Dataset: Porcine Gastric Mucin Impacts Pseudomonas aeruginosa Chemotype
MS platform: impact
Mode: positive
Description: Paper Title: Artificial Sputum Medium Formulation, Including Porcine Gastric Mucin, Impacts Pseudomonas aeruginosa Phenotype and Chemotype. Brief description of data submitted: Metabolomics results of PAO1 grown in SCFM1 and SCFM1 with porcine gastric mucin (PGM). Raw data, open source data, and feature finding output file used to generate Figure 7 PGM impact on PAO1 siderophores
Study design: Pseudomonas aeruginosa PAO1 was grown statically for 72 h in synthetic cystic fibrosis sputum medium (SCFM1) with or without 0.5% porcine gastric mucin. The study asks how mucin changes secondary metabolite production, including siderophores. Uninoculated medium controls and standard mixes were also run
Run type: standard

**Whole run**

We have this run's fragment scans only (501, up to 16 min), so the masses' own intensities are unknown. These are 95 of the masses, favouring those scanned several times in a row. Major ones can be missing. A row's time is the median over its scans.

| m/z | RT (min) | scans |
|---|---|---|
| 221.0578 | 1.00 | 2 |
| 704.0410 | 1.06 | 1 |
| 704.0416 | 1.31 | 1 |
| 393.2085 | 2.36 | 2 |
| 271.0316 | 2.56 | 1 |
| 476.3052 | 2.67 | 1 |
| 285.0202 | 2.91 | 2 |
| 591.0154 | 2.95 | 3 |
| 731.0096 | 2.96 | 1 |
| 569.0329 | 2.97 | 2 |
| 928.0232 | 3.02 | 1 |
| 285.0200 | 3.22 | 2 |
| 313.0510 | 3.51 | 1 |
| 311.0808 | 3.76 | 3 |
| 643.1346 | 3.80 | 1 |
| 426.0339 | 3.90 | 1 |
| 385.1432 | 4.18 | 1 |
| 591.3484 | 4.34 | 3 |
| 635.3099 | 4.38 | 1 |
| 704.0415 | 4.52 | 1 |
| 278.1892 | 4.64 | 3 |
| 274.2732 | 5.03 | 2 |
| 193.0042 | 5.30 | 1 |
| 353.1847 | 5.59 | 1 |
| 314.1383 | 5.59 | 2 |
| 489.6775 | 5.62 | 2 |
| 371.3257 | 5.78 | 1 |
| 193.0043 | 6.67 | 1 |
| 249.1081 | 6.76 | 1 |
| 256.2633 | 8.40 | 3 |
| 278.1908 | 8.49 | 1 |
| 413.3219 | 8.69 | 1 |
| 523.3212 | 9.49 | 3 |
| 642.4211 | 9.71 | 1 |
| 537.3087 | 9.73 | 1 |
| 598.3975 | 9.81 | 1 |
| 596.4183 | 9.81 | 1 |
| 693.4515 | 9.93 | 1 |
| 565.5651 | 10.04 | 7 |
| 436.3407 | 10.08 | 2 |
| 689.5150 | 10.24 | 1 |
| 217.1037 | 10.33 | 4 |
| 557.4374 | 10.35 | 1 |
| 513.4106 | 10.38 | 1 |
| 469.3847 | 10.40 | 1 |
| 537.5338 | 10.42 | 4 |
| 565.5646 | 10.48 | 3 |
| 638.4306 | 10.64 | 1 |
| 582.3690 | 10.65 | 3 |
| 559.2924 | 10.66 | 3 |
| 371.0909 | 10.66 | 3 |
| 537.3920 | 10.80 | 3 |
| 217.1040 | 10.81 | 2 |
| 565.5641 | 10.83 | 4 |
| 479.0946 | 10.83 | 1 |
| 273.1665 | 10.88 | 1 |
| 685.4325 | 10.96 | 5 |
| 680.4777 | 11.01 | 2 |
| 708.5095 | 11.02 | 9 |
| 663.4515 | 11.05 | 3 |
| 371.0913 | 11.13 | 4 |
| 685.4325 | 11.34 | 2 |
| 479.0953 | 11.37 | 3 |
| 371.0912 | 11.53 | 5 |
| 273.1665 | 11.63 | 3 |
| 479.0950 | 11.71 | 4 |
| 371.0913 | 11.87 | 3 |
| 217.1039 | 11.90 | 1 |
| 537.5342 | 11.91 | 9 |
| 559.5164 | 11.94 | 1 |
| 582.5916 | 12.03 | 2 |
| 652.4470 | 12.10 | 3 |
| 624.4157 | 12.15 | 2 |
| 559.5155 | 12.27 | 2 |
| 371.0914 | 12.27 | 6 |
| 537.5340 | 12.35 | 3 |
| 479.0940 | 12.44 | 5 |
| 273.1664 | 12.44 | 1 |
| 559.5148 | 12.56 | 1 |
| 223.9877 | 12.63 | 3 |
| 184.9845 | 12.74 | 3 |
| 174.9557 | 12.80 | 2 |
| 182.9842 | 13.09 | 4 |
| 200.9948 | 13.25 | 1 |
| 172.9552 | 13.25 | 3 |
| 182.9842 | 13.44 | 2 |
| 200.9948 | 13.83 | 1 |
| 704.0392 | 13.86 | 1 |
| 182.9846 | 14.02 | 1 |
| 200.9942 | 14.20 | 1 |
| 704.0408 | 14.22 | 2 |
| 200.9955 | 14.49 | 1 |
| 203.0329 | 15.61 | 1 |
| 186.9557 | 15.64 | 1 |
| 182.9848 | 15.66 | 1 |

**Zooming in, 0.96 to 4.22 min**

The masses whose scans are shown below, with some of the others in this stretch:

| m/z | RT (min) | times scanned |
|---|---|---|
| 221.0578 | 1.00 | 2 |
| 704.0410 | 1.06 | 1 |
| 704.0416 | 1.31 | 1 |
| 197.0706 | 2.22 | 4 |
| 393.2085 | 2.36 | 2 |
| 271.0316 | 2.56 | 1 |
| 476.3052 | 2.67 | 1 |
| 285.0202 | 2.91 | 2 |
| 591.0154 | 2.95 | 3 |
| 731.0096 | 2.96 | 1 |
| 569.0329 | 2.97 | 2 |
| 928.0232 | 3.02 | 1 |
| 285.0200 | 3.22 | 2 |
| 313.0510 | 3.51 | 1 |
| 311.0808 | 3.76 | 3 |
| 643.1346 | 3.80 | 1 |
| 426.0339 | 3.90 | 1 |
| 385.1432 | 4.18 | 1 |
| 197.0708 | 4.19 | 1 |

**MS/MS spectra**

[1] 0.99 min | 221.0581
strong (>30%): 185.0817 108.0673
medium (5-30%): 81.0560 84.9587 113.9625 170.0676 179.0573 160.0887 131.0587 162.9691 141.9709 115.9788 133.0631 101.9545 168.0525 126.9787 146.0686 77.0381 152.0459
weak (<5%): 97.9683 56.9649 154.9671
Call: Ion C10H10ClN4+, likely [M+H]+ of C10H9ClN4; structure open.
Fragment ions:
77.0381 C6H5+ (C4H5ClN4 lost)
108.0673 C6H8N2+•
131.0587 C8H7N2+ (C2H3ClN2 lost)
185.0817 C10H9N4+ (HCl lost)
Structure candidates for C10H9ClN4 [M+H]+, most likely first:
Cc1cc2cc3n(c2nn1)N=C(Cl)CC3 29%
none of these 71%

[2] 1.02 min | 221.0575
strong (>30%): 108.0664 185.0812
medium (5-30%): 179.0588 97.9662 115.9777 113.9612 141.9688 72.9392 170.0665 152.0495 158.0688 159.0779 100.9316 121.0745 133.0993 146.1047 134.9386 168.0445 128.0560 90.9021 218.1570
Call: Best ion formula, uncertain: C10H10ClN4+. A better scan would help confirm this. Much of the strong signal is not assigned to this ion.

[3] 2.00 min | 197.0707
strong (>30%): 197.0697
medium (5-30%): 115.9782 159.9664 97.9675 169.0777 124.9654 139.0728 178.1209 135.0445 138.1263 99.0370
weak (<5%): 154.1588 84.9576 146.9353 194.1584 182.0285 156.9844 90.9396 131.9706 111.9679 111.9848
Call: No annotation.

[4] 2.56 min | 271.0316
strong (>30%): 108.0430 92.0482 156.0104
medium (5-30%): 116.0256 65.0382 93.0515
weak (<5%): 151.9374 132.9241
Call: sulfamethizole, C9H10N4O2S2, [M+H]+, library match (level 2). SMILES Cc1nnc(NS(=O)(=O)c2ccc(N)cc2)s1 Stereochemistry is not determined.
Fragment ions:
65.0382 C5H5+
92.0482 C6H6N+ (piece *c1ccc(N)cc1)
108.0430 C6H6NO+ (C3H5N3OS2 lost)
156.0104 C6H6NO2S+ (piece *S(=O)(=O)c1ccc(N)cc1)

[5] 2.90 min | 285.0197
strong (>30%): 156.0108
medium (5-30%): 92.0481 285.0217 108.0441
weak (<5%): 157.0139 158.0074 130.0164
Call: Best structure, with high confidence: Sulfachloropyridazine, Nc1ccc(S(=O)(=O)Nc2ccc(Cl)nn2)cc1 (C10H9ClN4O2S, [M+H]+). Likely class: Benzene and substituted derivatives.
Fragment ions:
92.0481 C6H6N+ (piece *c1ccc(N)cc1)
108.0441 C6H6NO+ (C4H4ClN3OS lost)
156.0108 C6H6NO2S+ (piece *S(=O)(=O)c1ccc(N)cc1)
285.0217 C10H10ClN4O2S+ precursor
Structure candidates for C10H9ClN4O2S [M+H]+, most likely first:
Sulfachloropyridazine, Nc1ccc(S(=O)(=O)Nc2ccc(Cl)nn2)cc1 90%
Sulfaclozine, Nc1ccc(S(=O)(=O)Nc2cncc(Cl)n2)cc1 4%
none of these 6%

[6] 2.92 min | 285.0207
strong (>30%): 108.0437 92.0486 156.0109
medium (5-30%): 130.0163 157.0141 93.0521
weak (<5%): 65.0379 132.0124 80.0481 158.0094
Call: Neutral formula C10H9ClN4O2S ([M+H]+); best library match Sulfachloropyridazine, SMILES c1cc(N)ccc1S(=O)(=O)Nc1ccc(Cl)nn1. No standard was run, so an isomer is possible. Class: Benzenoids > Benzene and substituted derivatives.
Fragment ions:
65.0379 C5H5+
80.0481 C5H6N+
92.0486 C6H6N+ (piece *c1ccc(N)cc1)
108.0437 C6H6NO+ (C4H4ClN3OS lost)
130.0163 C4H5ClN3+ (piece *Nc1ccc(Cl)nn1)
156.0109 C6H6NO2S+ (piece *S(=O)(=O)c1ccc(N)cc1)

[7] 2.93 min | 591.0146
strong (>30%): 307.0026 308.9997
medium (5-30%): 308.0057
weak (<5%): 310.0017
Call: Elutes with scan 5, and the two masses fit one molecule, C10H9ClN4O2S, as [M+H]+ there and [2M+Na]+ here. That would make the ion C20H18Cl2N8NaO4S2+.

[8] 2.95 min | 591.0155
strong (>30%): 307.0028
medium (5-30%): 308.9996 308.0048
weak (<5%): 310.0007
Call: Comes out with scan 5, and the two masses fit one molecule, C10H9ClN4O2S, as [M+H]+ there and [2M+Na]+ here. That would make the ion C20H18Cl2N8NaO4S2+.

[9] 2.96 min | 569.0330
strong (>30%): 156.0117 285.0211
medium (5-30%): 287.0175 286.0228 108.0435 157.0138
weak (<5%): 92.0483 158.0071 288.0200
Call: Elutes with scan 5, and together they fit one molecule, C10H9ClN4O2S, as [M+H]+ there and [2M+H]+ here. The ion is then C20H19Cl2N8O4S2+.
Fragment ions:
92.0483 C6H6N+
108.0435 C6H6NO+
156.0117 C6H6NO2S+

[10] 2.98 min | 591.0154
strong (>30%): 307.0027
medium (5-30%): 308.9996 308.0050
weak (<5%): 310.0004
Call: Elutes with scan 5, and together they fit one molecule, C10H9ClN4O2S, as [M+H]+ there and [2M+Na]+ here. The ion is then C20H18Cl2N8NaO4S2+.

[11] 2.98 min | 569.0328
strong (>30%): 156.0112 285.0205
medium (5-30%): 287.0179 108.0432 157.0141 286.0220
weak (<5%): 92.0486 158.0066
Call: Elutes with scan 5, and the two masses fit one molecule, C10H9ClN4O2S, as [M+H]+ there and [2M+H]+ here. That would make the ion C20H19Cl2N8O4S2+.
Fragment ions:
92.0486 C6H6N+
108.0432 C6H6NO+
156.0112 C6H6NO2S+

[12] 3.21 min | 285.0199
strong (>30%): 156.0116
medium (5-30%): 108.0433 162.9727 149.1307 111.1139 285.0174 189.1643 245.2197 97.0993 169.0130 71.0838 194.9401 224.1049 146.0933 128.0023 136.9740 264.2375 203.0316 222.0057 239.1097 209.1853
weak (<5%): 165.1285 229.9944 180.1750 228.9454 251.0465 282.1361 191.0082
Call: [M+H]+ of C10H9ClN4O2S; best candidate, uncertain: Sulfaclozine, Nc1ccc(S(=O)(=O)Nc2cncc(Cl)n2)cc1. Likely class: Benzene and substituted derivatives.
Fragment ions:
108.0433 C6H6NO+ (C4H4ClN3OS lost)
156.0116 C6H6NO2S+ (C4H4ClN3 lost)
162.9727 C4H4ClN2OS+ (C6H6N2O lost)
203.0316 C6H8ClN4O2+ (C4H2S lost)
222.0057 C9H5ClN3O2+ (CH5NS lost)
285.0174 C10H10ClN4O2S+ precursor
Structure candidates for C10H9ClN4O2S [M+H]+, most likely first:
Sulfaclozine, Nc1ccc(S(=O)(=O)Nc2cncc(Cl)n2)cc1 56%
Sulfachloropyridazine, Nc1ccc(S(=O)(=O)Nc2ccc(Cl)nn2)cc1 26%
none of these 18%

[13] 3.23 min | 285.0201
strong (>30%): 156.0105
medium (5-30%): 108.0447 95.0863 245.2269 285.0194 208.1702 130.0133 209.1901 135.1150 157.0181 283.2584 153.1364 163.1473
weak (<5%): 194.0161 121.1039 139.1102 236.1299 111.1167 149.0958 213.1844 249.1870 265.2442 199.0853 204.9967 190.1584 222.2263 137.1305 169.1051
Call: [M+H]+ of C10H9ClN4O2S; best candidate, uncertain: Sulfaclozine, Nc1ccc(S(=O)(=O)Nc2cncc(Cl)n2)cc1. Likely class: Benzene and substituted derivatives.
Fragment ions:
108.0447 C6H6NO+ (C4H4ClN3OS lost)
156.0105 C6H6NO2S+ (C4H4ClN3 lost)
285.0194 C10H10ClN4O2S+ precursor
Structure candidates for C10H9ClN4O2S [M+H]+, most likely first:
Sulfaclozine, Nc1ccc(S(=O)(=O)Nc2cncc(Cl)n2)cc1 56%
Sulfachloropyridazine, Nc1ccc(S(=O)(=O)Nc2ccc(Cl)nn2)cc1 36%
sulfachlorpyrazine, Nc1ccc(S(=O)(=O)Nc2cnc(Cl)cn2)cc1 3%
none of these 5%

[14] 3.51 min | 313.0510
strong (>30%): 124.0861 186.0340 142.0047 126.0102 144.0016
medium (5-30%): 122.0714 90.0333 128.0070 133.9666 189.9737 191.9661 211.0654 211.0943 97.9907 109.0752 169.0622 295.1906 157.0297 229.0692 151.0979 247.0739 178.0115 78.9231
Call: Ion C12H14ClN4O2S+, likely [M+H]+ of C12H13ClN4O2S; structure open. Likely class: Benzene and substituted derivatives.
Fragment ions:
90.0333 C6H4N+
97.9907 C5H3Cl+•
109.0752 C6H9N2+
122.0714 C6H8N3+ (C6H6ClNO2S lost)
124.0861 C6H10N3+ (C6H4ClNO2S lost)
126.0102 C6H5ClN+ (C6H9N3O2S lost)
142.0047 C6H5ClNO+ (C6H9N3OS lost)
151.0979 C7H11N4+ (C5H3ClO2S lost)
211.0654 C10H13NO2S+•
247.0739 C12H12ClN4+ (H2O2S lost)

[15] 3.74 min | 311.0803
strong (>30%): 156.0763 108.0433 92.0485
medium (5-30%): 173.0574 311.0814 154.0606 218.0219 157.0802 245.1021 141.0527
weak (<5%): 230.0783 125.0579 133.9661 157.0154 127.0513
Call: Putatively Sulfadimethoxine (C12H14N4O4S, [M+H]+): O=S(=O)(Nc1cc(OC)nc(OC)n1)c1ccc(N)cc1. Belongs to Benzene and substituted derivatives.
Fragment ions:
92.0485 C6H6N+ (piece *c1ccc(N)cc1)
108.0433 C6H6NO+
154.0606 C6H8N3O2+ (piece *Nc1cc(OC)nc(OC)n1)
156.0763 C6H10N3O2+ (piece *Nc1cc(OC)nc(OC)n1)
173.0574 C9H7N3O+•
218.0219 C6H8N3O4S+ (piece *S(=O)(=O)Nc1cc(OC)nc(OC)n1)
245.1021 C12H13N4O2+ (H2O2S lost)
311.0814 C12H15N4O4S+ precursor

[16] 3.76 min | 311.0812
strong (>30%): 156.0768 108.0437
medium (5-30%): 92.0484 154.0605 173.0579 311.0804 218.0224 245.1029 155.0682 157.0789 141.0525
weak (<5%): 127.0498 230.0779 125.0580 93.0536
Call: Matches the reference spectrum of Sulfadimethoxine. Formula C12H14N4O4S, ion [M+H]+, structure COc1cc(NS(=O)(=O)c2ccc(N)cc2)nc(OC)n1. (Benzenoids / Benzene and substituted derivatives).
Fragment ions:
92.0484 C6H6N+ (piece *c1ccc(N)cc1)
108.0437 C6H6NO+
127.0498 C5H7N2O2+ (C7H8N2O2S lost)
154.0605 C6H8N3O2+ (piece *Nc1cc(OC)nc(OC)n1)
156.0768 C6H10N3O2+ (piece *Nc1cc(OC)nc(OC)n1)
218.0224 C6H8N3O4S+ (piece *S(=O)(=O)Nc1cc(OC)nc(OC)n1)
245.1029 C12H13N4O2+ (H2O2S lost)
311.0804 C12H15N4O4S+ precursor

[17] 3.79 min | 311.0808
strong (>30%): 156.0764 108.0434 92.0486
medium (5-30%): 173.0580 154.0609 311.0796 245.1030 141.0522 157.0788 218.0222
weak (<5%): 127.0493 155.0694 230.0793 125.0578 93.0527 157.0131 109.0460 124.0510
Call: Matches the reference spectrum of Sulfadimethoxine. Formula C12H14N4O4S, ion [M+H]+, structure COc1cc(NS(=O)(=O)c2ccc(N)cc2)nc(OC)n1. Class: Benzenoids / Benzene and substituted derivatives.
Fragment ions:
92.0486 C6H6N+ (piece *c1ccc(N)cc1)
108.0434 C6H6NO+
127.0493 C5H7N2O2+ (C7H8N2O2S lost)
154.0609 C6H8N3O2+ (piece *Nc1cc(OC)nc(OC)n1)
155.0694 C8H11O3+ (C4H4N4OS lost)
156.0764 C6H10N3O2+ (piece *Nc1cc(OC)nc(OC)n1)
218.0222 C6H8N3O4S+ (piece *S(=O)(=O)Nc1cc(OC)nc(OC)n1)
245.1030 C12H13N4O2+ (H2O2S lost)
311.0796 C12H15N4O4S+ precursor

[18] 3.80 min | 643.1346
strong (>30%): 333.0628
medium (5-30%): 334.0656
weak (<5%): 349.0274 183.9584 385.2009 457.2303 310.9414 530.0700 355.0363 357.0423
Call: Elutes with scan 15, and together they fit one molecule, C12H14N4O4S, as [M+H]+ there and [2M+Na]+ here. [2M+Na]+ of C12H14N4O4S, probably Sulfadimethoxine, COc1cc(NS(=O)(=O)c2ccc(N)cc2)nc(OC)n1. Likely class: Benzene and substituted derivatives. This ion alone may not settle the call.

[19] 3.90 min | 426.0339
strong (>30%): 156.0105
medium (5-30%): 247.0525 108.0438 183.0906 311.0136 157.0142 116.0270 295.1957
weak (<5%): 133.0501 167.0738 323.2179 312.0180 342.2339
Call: Ion C15H16N5O4S3+, likely [M+H]+ of C15H15N5O4S3; structure open.
Fragment ions:
108.0438 C6H6NO+
116.0270 C3H6N3S+
133.0501 C6H5N4+
156.0105 C6H6NO2S+
247.0525 C12H11N2O2S+ (C3H5N3O2S2 lost)
311.0136 C12H11N2O4S2+ (C3H5N3S lost)
Structure candidates for C15H15N5O4S3 [M+H]+, most likely first:
Cc1nnc(NS(=O)(=O)c2ccc(NS(=O)(=O)c3ccc(N)cc3)cc2)s1 (in silico) 23%
none of these 77%

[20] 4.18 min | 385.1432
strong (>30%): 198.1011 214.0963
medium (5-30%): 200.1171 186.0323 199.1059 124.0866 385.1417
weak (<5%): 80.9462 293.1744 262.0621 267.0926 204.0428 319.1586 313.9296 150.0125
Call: Ion C18H21N6O2S+, likely [M+H]+ of C18H20N6O2S; structure open.
Fragment ions:
124.0866 C6H10N3+
200.1171 C12H14N3+ (C6H7N3O2S lost)
214.0963 C12H12N3O+ (C6H9N3OS lost)
385.1417 C18H21N6O2S+ precursor
Structure candidates for C18H20N6O2S [M+H]+, most likely first:
Cc1cc(C)nc(Nc2ccc(S(=O)(=O)Nc3nc(C)cc(C)n3)cc2)n1 (in silico) 23%
none of these 77%

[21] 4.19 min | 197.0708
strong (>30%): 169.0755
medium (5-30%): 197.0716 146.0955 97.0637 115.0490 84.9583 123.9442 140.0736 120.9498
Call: Best ion formula, uncertain: C12H9N2O+.
Fragment ions:
169.0755 C11H9N2+ (CO lost)
197.0716 C12H9N2O+ precursor
Structure candidates for C12H8N2O [M+H]+, most likely first:
2-Hydroxyphenanzine, Oc1ccc2nc3ccccc3nc2c1 17%
none of these 83%

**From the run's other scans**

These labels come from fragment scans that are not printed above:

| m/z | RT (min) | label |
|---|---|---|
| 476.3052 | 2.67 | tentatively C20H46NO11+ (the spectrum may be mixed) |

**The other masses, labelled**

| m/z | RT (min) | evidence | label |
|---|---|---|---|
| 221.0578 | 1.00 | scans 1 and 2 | probably C10H9ClN4 [M+H]+ |
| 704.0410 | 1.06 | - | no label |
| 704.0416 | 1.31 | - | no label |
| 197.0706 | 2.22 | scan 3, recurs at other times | no label (perhaps background, or a peak's tail) |
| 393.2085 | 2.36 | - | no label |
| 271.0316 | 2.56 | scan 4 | putatively sulfamethizole, C9H10N4O2S2 [M+H]+, often an added standard |
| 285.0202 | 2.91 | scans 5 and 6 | Sulfachloropyridazine, C10H9ClN4O2S [M+H]+, often an added standard |
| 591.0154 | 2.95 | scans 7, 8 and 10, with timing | probably [2M+Na]+ of the molecule that gives 285.0202 (Sulfachloropyridazine), often an added standard |
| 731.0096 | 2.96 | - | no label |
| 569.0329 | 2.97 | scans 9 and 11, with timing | probably [2M+H]+ of the molecule that gives 285.0202 (Sulfachloropyridazine), often an added standard |
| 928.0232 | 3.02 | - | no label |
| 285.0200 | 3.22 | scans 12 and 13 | tentatively Sulfaclozine, C10H9ClN4O2S [M+H]+, often an added standard |
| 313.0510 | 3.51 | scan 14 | probably C12H13ClN4O2S [M+H]+ |
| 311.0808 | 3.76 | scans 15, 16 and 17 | putatively Sulfadimethoxine, C12H14N4O4S [M+H]+, often an added standard |
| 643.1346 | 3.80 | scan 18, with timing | probably [2M+Na]+ of the molecule that gives 311.0808 (putatively Sulfadimethoxine), often an added standard |
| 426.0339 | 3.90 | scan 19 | probably C15H15N5O4S3 [M+H]+ |
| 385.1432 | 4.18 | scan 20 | probably C18H20N6O2S [M+H]+ |
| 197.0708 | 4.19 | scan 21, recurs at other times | tentatively C12H9N2O+ (perhaps background, or a peak's tail) |

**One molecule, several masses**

- At 2.91 min, 3 masses probably come from one molecule, Sulfachloropyridazine (C10H9ClN4O2S), often an added standard: 285.0202 [M+H]+, 569.0329 [2M+H]+ and 591.0154 [2M+Na]+.
- At 3.76 min, 2 masses probably come from one molecule, putatively Sulfadimethoxine (C12H14N4O4S), often an added standard: 311.0808 [M+H]+ and 643.1346 [2M+Na]+.